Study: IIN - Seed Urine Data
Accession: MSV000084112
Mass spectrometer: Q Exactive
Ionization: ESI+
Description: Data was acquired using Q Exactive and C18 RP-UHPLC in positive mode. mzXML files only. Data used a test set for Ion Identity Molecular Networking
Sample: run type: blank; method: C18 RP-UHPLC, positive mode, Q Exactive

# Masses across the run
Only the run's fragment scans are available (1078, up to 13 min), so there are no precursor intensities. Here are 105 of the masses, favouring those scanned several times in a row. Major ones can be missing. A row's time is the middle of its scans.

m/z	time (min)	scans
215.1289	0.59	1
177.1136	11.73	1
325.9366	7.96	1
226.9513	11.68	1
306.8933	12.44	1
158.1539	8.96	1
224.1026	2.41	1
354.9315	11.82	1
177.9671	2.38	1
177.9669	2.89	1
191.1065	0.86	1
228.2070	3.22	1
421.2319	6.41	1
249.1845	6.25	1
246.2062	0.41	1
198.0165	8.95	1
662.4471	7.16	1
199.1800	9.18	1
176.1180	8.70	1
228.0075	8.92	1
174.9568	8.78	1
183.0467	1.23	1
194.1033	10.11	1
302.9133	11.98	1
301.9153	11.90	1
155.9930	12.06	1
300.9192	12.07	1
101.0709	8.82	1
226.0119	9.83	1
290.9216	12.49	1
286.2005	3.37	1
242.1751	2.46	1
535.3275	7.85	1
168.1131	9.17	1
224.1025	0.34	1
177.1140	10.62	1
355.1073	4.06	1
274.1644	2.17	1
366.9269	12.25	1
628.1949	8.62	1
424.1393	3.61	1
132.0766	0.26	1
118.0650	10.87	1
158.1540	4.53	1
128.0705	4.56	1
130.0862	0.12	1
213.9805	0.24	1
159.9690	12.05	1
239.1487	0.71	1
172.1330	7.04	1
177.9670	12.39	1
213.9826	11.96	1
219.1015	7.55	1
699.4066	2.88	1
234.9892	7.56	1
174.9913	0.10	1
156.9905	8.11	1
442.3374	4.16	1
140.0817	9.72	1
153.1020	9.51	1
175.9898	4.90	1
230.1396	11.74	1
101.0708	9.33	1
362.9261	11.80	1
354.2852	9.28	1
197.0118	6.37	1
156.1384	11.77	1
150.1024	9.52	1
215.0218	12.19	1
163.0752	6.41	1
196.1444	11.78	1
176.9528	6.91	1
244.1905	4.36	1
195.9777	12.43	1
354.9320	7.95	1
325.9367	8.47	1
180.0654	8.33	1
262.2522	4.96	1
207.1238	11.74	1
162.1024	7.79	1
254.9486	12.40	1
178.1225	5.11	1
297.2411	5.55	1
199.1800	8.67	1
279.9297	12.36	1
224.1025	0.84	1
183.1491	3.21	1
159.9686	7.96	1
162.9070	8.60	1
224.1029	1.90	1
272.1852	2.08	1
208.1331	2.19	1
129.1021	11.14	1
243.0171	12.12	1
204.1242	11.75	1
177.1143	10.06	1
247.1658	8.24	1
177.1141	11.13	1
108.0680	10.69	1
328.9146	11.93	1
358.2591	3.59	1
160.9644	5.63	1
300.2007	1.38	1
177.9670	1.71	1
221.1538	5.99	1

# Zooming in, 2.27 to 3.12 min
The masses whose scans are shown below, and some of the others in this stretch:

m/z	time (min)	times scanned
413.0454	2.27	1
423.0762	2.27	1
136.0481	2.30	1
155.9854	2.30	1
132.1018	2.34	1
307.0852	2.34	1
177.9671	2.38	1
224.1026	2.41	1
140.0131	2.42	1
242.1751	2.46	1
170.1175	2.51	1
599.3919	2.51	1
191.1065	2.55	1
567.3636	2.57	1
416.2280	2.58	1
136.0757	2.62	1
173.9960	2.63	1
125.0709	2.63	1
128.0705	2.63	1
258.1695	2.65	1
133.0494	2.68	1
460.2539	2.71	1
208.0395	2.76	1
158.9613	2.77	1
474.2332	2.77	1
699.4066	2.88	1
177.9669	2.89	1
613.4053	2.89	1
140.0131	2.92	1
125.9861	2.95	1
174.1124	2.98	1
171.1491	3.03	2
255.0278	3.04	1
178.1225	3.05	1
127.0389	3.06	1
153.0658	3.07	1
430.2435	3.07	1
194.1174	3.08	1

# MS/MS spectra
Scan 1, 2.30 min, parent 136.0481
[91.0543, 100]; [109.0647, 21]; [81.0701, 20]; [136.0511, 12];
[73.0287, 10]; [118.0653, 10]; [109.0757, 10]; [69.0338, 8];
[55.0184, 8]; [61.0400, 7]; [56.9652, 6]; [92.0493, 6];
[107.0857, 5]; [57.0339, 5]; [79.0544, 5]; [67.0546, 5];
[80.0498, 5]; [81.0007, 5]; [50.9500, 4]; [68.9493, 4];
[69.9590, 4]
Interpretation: Small ions: 81.0701 C6H9+, 73.0287 C3H5O2+, 69.0338 C4H5O+, 55.0184 C3H3O+.

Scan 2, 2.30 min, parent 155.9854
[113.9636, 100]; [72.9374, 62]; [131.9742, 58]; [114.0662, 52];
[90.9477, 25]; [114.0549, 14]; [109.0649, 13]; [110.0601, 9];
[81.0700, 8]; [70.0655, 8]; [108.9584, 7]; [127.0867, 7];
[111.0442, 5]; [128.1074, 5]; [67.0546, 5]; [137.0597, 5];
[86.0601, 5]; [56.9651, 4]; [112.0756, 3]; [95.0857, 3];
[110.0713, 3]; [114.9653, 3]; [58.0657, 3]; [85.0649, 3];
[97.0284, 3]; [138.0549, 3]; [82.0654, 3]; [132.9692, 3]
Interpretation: Reads as iron adduct ion (FeC3H6N3O+). Estimated probability 0.97.

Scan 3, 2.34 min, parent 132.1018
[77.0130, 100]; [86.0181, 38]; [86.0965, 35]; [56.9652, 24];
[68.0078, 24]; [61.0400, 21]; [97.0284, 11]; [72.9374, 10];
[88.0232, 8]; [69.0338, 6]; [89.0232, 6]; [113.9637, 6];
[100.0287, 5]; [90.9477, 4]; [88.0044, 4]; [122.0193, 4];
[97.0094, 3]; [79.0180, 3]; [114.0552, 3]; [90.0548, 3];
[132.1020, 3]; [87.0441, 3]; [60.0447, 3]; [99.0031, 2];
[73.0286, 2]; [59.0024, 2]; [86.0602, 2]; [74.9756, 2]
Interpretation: Ion C6H14NO2+, likely [M+H]+ of C6H13NO2; structure open. Some main peaks are unassigned, so the spectrum may be mixed.

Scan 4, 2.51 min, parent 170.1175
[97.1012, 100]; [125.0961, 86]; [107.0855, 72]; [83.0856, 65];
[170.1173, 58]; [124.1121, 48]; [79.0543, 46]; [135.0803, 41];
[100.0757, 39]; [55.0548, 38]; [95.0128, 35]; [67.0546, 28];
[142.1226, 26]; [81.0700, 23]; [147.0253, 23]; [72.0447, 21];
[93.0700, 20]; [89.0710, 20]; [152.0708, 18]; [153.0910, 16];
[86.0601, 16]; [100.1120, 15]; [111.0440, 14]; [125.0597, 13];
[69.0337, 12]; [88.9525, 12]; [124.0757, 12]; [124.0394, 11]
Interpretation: Ion formula C9H16NO2+; adduct and structure open. Estimated probability 1.00.
Fragment ions:
  55.0548 C4H7+
  67.0546 C5H7+
  69.0337 C4H5O+
  72.0447 C3H6NO+ (loss of C6H10O)
  79.0543 C6H7+ (loss of C3H9NO2)
  81.0700 C6H9+ (loss of C3H7NO2)
  83.0856 C6H11+ (loss of C3H5NO2)
  86.0601 C4H8NO+ (loss of C5H8O)
  93.0700 C7H9+ (loss of C2H7NO2)
  97.1012 C7H13+ (loss of C2H3NO2)
  100.0757 C5H10NO+ (loss of C4H6O)
  100.1120 C6H14N+ (loss of C3H2O2)
  107.0855 C8H11+ (loss of CH5NO2)
  111.0440 C6H7O2+ (loss of C3H9N)
  124.0757 C7H10NO+ (loss of C2H6O)
  124.1121 C8H14N+ (loss of CH2O2)
  125.0597 C7H9O2+ (loss of C2H7N)
  125.0961 C8H13O+ (loss of CH3NO)
  135.0803 C9H11O+ (loss of H2O + NH3)
  142.1226 C8H16NO+ (loss of CO)
  153.0910 C9H13O2+ (loss of NH3)
  170.1173 precursor

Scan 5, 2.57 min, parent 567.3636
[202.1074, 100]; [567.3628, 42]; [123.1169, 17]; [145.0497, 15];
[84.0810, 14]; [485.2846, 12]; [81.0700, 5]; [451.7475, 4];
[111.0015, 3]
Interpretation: Ion C30H51N2O8+, likely [M+H]+ of C30H50N2O8; structure open. Estimated probability 0.86.
Fragment ions:
  81.0700 C6H9+
  84.0810 C5H10N+
  123.1169 C9H15+
  145.0497 C6H9O4+
  202.1074 C9H16NO4+
  485.2846 C24H41N2O8+ (loss of C6H10)
  567.3628 precursor

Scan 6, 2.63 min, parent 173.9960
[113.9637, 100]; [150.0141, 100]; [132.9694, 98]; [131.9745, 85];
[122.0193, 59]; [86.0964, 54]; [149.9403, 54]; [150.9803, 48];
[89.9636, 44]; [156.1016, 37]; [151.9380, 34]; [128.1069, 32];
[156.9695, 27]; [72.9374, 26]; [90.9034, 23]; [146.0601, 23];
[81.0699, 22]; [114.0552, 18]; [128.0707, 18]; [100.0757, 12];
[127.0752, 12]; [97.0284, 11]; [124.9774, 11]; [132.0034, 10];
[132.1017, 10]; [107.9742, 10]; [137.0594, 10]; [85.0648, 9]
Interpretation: Precursor loses NH3 to 156.9695. Small ions: 97.0284 C5H5O2+.

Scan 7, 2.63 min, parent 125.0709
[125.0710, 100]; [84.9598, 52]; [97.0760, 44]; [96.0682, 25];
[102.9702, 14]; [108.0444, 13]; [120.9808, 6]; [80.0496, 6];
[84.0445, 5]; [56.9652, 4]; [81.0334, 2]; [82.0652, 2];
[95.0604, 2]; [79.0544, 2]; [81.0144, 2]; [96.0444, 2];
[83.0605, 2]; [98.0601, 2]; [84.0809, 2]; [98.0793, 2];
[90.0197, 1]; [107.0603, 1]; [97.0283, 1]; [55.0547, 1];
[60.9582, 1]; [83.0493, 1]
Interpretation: Ion C6H9N2O+, likely [M+H]+ of C6H8N2O; structure open. Estimated probability 0.81.
Fragment ions:
  80.0496 C5H6N+ (loss of CH3NO)
  81.0334 C5H5O+ (loss of CH4N2)
  82.0652 C5H8N+ (loss of HNCO)
  84.0445 C4H6NO+ (loss of C2H3N)
  97.0760 C5H9N2+ (loss of CO)
  108.0444 C6H6NO+ (loss of NH3)
  125.0710 precursor

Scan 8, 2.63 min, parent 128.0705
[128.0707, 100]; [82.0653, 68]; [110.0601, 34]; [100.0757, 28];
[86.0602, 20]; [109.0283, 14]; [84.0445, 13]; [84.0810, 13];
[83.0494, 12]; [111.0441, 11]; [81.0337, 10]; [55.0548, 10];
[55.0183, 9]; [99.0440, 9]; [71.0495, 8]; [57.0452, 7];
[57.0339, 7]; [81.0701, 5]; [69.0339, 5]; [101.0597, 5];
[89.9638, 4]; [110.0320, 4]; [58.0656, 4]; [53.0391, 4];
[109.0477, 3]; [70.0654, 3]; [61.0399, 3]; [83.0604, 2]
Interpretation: Ion formula C6H10NO2+; adduct and structure open. Estimated probability 1.00.
Fragment ions:
  53.0391 C4H5+ (loss of C2H5NO2)
  55.0183 C3H3O+ (loss of C3H7NO)
  55.0548 C4H7+ (loss of C2H3NO2)
  57.0339 C3H5O+ (loss of C3H5NO)
  58.0656 C3H8N+ (loss of C3H2O2)
  69.0339 C4H5O+ (loss of C2H5NO)
  70.0654 C4H8N+ (loss of C2H2O2)
  71.0495 C4H7O+ (loss of C2H3NO)
  81.0337 C5H5O+ (loss of CH5NO)
  82.0653 C5H8N+ (loss of CH2O2)
  83.0494 C5H7O+ (loss of CH3NO)
  84.0445 C4H6NO+ (loss of C2H4O)
  84.0810 C5H10N+ (loss of CO2)
  86.0602 C4H8NO+ (loss of C2H2O)
  99.0440 C5H7O2+ (loss of CH3N)
  100.0757 C5H10NO+ (loss of CO)
  101.0597 C5H9O2+ (loss of HCN)
  110.0601 C6H8NO+ (loss of H2O)
  111.0441 C6H7O2+ (loss of NH3)
  128.0707 precursor

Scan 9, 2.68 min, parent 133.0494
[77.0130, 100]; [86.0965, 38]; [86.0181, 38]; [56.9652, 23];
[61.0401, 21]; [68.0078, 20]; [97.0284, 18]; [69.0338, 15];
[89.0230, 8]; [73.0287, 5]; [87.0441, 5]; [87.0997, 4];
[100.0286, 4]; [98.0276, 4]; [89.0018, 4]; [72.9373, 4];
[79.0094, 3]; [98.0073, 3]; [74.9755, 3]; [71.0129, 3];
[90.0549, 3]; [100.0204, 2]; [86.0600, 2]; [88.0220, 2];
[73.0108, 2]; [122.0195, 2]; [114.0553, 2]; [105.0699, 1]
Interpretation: Precursor loses 2 H2O to 97.0284, CH2O2 + H2O to 69.0338. Small ions: 89.0230 C3H5O3+, 73.0287 C3H5O2+, 69.0338 C4H5O+.

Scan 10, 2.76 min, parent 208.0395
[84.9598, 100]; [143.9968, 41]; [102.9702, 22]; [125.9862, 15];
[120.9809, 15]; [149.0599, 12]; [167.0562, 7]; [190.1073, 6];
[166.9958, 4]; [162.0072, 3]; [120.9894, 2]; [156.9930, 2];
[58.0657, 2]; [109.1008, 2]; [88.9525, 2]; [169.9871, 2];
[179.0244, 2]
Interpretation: Reads as calcium adduct ion (CaC7H10N3O2+). Estimated probability 0.80.

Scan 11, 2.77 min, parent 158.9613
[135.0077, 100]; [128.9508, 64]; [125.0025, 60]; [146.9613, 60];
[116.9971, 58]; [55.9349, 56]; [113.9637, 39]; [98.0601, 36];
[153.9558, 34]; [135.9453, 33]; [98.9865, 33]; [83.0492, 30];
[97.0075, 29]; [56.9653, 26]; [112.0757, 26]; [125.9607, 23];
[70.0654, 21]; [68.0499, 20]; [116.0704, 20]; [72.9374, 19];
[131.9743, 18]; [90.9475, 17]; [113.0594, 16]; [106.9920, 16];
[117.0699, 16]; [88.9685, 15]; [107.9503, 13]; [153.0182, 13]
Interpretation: Reads as salt cluster ion. A better scan would help confirm this. Estimated probability 0.95.

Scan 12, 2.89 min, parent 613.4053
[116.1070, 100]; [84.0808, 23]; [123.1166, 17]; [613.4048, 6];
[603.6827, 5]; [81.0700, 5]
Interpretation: Ranked ion formulas (unconfirmed): C32H57N2O9+, score 0.45. Small ions: 123.1166 C9H15+, 116.1070 C6H14NO+, 84.0808 C5H10N+.

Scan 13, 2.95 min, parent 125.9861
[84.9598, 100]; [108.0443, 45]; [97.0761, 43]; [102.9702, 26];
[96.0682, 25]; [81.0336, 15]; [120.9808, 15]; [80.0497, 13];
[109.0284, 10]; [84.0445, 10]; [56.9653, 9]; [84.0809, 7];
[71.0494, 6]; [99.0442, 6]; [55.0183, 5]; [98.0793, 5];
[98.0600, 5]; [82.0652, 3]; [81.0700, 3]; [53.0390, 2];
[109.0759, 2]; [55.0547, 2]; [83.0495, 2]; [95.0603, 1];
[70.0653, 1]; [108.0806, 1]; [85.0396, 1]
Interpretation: Not annotated.

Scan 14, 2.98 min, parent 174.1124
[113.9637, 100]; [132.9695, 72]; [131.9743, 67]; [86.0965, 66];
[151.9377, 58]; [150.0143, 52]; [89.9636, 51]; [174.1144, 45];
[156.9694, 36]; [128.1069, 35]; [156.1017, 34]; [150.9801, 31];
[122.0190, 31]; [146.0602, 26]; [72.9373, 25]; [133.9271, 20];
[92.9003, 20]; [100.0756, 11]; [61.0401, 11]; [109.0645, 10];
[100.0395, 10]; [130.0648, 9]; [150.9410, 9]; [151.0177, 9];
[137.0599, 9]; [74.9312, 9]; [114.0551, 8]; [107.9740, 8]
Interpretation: Ion C8H16NO3+, likely [M+H]+ of C8H15NO3; structure open. Some main peaks are unassigned, so the spectrum may be mixed.

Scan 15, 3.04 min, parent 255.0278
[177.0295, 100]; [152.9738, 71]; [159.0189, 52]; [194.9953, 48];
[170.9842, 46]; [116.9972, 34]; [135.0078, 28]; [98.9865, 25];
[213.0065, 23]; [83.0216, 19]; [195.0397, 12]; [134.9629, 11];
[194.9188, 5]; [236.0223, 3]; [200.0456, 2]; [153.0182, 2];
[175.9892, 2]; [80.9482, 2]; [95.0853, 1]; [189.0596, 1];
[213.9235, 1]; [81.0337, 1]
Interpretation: Ranked ion formulas (unconfirmed): C9H8ClN4O3+, score 0.18.

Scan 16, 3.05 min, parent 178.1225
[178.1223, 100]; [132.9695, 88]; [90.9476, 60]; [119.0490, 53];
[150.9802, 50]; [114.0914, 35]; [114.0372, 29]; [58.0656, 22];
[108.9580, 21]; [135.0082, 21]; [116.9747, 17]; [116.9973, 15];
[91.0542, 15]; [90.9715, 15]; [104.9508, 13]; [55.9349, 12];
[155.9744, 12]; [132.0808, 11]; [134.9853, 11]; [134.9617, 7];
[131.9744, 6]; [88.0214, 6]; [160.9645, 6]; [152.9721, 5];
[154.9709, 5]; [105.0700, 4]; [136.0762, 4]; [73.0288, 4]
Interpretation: Best ion formula, uncertain: C11H16NO+. Some main peaks are unassigned, so the spectrum may be mixed.

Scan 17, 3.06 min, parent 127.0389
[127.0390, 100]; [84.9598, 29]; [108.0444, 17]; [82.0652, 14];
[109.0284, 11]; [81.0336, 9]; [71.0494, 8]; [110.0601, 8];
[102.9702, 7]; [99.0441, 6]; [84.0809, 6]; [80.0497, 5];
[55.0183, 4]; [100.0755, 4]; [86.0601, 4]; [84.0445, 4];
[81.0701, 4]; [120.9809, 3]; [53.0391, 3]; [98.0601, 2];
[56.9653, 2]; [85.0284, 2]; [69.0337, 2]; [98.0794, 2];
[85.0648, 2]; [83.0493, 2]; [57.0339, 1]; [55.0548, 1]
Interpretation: Precursor loses H2O to 109.0284, CO to 99.0441, CH2O2 to 81.0336. Small ions: 109.0284 C6H5O2+, 99.0441 C5H7O2+, 85.0284 C4H5O2+, 83.0493 C5H7O+, 81.0336 C5H5O+, 71.0494 C4H7O+, 69.0337 C4H5O+, 57.0339 C3H5O+, 55.0548 C4H7+, 55.0183 C3H3O+, 53.0391 C4H5+.

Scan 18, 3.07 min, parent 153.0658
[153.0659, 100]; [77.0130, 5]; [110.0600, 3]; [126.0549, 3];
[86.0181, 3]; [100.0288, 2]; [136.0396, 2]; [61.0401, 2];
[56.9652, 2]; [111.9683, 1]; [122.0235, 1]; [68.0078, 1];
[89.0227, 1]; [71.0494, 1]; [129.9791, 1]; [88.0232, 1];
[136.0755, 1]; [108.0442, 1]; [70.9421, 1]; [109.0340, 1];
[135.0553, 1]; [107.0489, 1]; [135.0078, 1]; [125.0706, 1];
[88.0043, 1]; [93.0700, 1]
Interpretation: Likely N1-Methyl-2-pyridone-5-carboxamide, Cn1cc(C(N)=O)ccc1=O (C7H8N2O2, [M+H]+). Estimated probability 0.86.
Fragment ions:
  71.0494 C4H7O+ (loss of C3H2N2O)
  77.0130 C4HN2+ (loss of C3H8O2)
  108.0442 C6H6NO+ (loss of CH3NO)
  110.0600 C6H8NO+ (loss of HNCO)
  122.0235 C6H4NO2+ (loss of CH5N)
  125.0706 C6H9N2O+ (loss of CO)
  126.0549 C6H8NO2+ (loss of HCN)
  135.0553 C7H7N2O+ (loss of H2O)
  136.0396 C7H6NO2+ (loss of NH3)
  153.0659 precursor
Possible structures for C7H8N2O2 [M+H]+ (probability):
  N1-Methyl-2-pyridone-5-carboxamide, Cn1cc(C(N)=O)ccc1=O 0.86
  other 0.14

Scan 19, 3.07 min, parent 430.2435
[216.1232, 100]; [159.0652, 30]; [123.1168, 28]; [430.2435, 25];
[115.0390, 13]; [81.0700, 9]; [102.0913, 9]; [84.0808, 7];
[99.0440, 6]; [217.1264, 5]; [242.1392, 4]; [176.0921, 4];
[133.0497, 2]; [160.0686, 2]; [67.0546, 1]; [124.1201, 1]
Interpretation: Ion formula C21H36NO8+; adduct and structure open. Estimated probability 0.99. Class: Carboxylic acids and derivatives.
Fragment ions:
  81.0700 C6H9+
  84.0808 C5H10N+
  99.0440 C5H7O2+
  102.0913 C5H12NO+
  115.0390 C5H7O3+
  123.1168 C9H15+
  159.0652 C7H11O4+
  216.1232 C10H18NO4+
  242.1392 C12H20NO4+
  430.2435 precursor

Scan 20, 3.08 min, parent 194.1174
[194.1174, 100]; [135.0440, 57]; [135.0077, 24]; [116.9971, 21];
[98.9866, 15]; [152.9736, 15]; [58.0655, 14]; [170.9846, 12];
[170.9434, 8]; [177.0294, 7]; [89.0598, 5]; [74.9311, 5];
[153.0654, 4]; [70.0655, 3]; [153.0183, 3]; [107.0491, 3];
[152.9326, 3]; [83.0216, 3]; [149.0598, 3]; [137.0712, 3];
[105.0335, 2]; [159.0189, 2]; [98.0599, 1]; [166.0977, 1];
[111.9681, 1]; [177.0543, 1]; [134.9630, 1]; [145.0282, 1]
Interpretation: Ion formula C11H16NO2+; adduct and structure open.

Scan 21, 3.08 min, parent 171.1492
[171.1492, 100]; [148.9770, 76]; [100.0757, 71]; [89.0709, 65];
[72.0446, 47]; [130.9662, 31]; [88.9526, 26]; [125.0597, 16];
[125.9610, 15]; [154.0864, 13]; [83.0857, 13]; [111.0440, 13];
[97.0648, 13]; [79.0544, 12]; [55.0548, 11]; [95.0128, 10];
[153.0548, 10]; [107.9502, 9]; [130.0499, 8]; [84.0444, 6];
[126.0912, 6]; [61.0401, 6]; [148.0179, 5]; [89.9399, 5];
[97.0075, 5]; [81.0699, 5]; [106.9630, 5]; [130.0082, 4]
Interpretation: Best ion formula, uncertain: C9H19N2O+. Estimated probability 0.60.
Fragment ions:
  55.0548 C4H7+
  72.0446 C3H6NO+ (loss of C6H13N)
  79.0544 C6H7+
  81.0699 C6H9+ (loss of C3H10N2O)
  83.0857 C6H11+ (loss of C3H8N2O)
  84.0444 C4H6NO+ (loss of C5H13N)
  89.0709 C3H9N2O+ (loss of C6H10)
  97.0648 C6H9O+ (loss of C3H10N2)
  100.0757 C5H10NO+ (loss of C4H9N)
  126.0912 C7H12NO+ (loss of C2H7N)
  171.1492 precursor

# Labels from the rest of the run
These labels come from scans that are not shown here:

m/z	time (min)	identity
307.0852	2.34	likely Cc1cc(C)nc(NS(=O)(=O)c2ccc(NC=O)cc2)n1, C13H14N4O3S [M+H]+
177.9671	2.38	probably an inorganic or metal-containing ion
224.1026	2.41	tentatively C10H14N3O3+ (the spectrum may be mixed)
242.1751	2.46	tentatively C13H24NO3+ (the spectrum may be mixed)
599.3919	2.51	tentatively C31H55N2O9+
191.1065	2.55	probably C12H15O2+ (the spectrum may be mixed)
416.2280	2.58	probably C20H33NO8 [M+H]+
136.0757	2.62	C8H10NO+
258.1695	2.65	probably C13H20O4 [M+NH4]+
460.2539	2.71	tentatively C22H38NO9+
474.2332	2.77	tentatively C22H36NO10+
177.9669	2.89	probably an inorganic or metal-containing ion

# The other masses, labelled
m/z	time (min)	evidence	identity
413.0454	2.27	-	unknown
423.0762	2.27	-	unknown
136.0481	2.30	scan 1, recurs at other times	unknown (perhaps background, or a peak's tail)
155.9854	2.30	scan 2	probably an iron adduct ion
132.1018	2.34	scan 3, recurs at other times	probably C6H13NO2 [M+H]+ (the spectrum may be mixed) (perhaps background, or a peak's tail)
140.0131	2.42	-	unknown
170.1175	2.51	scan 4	C9H16NO2+
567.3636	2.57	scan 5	probably C30H50N2O8 [M+H]+
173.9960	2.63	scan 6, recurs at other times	unknown (perhaps background, or a peak's tail)
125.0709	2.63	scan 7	probably C6H8N2O [M+H]+
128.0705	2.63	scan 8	C6H10NO2+
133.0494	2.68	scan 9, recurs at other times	unknown (perhaps background, or a peak's tail)
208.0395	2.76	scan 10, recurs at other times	probably a calcium adduct ion (perhaps background, or a peak's tail)
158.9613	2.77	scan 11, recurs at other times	probably a salt cluster ion (perhaps background, or a peak's tail)
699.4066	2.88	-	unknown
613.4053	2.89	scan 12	unknown
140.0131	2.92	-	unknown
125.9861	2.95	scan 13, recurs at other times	unknown (perhaps background, or a peak's tail)
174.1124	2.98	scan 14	probably C8H15NO3 [M+H]+ (the spectrum may be mixed)
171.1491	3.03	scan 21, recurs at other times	tentatively C9H19N2O+ (perhaps background, or a peak's tail)
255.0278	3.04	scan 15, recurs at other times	unknown (perhaps background, or a peak's tail)
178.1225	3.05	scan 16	tentatively C11H16NO+ (the spectrum may be mixed)
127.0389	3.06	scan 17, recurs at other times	unknown (perhaps background, or a peak's tail)
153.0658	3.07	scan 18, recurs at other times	likely N1-Methyl-2-pyridone-5-carboxamide, C7H8N2O2 [M+H]+ (perhaps background, or a peak's tail)
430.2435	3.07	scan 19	C21H36NO8+
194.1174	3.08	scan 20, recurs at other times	probably C11H16NO2+ (perhaps background, or a peak's tail)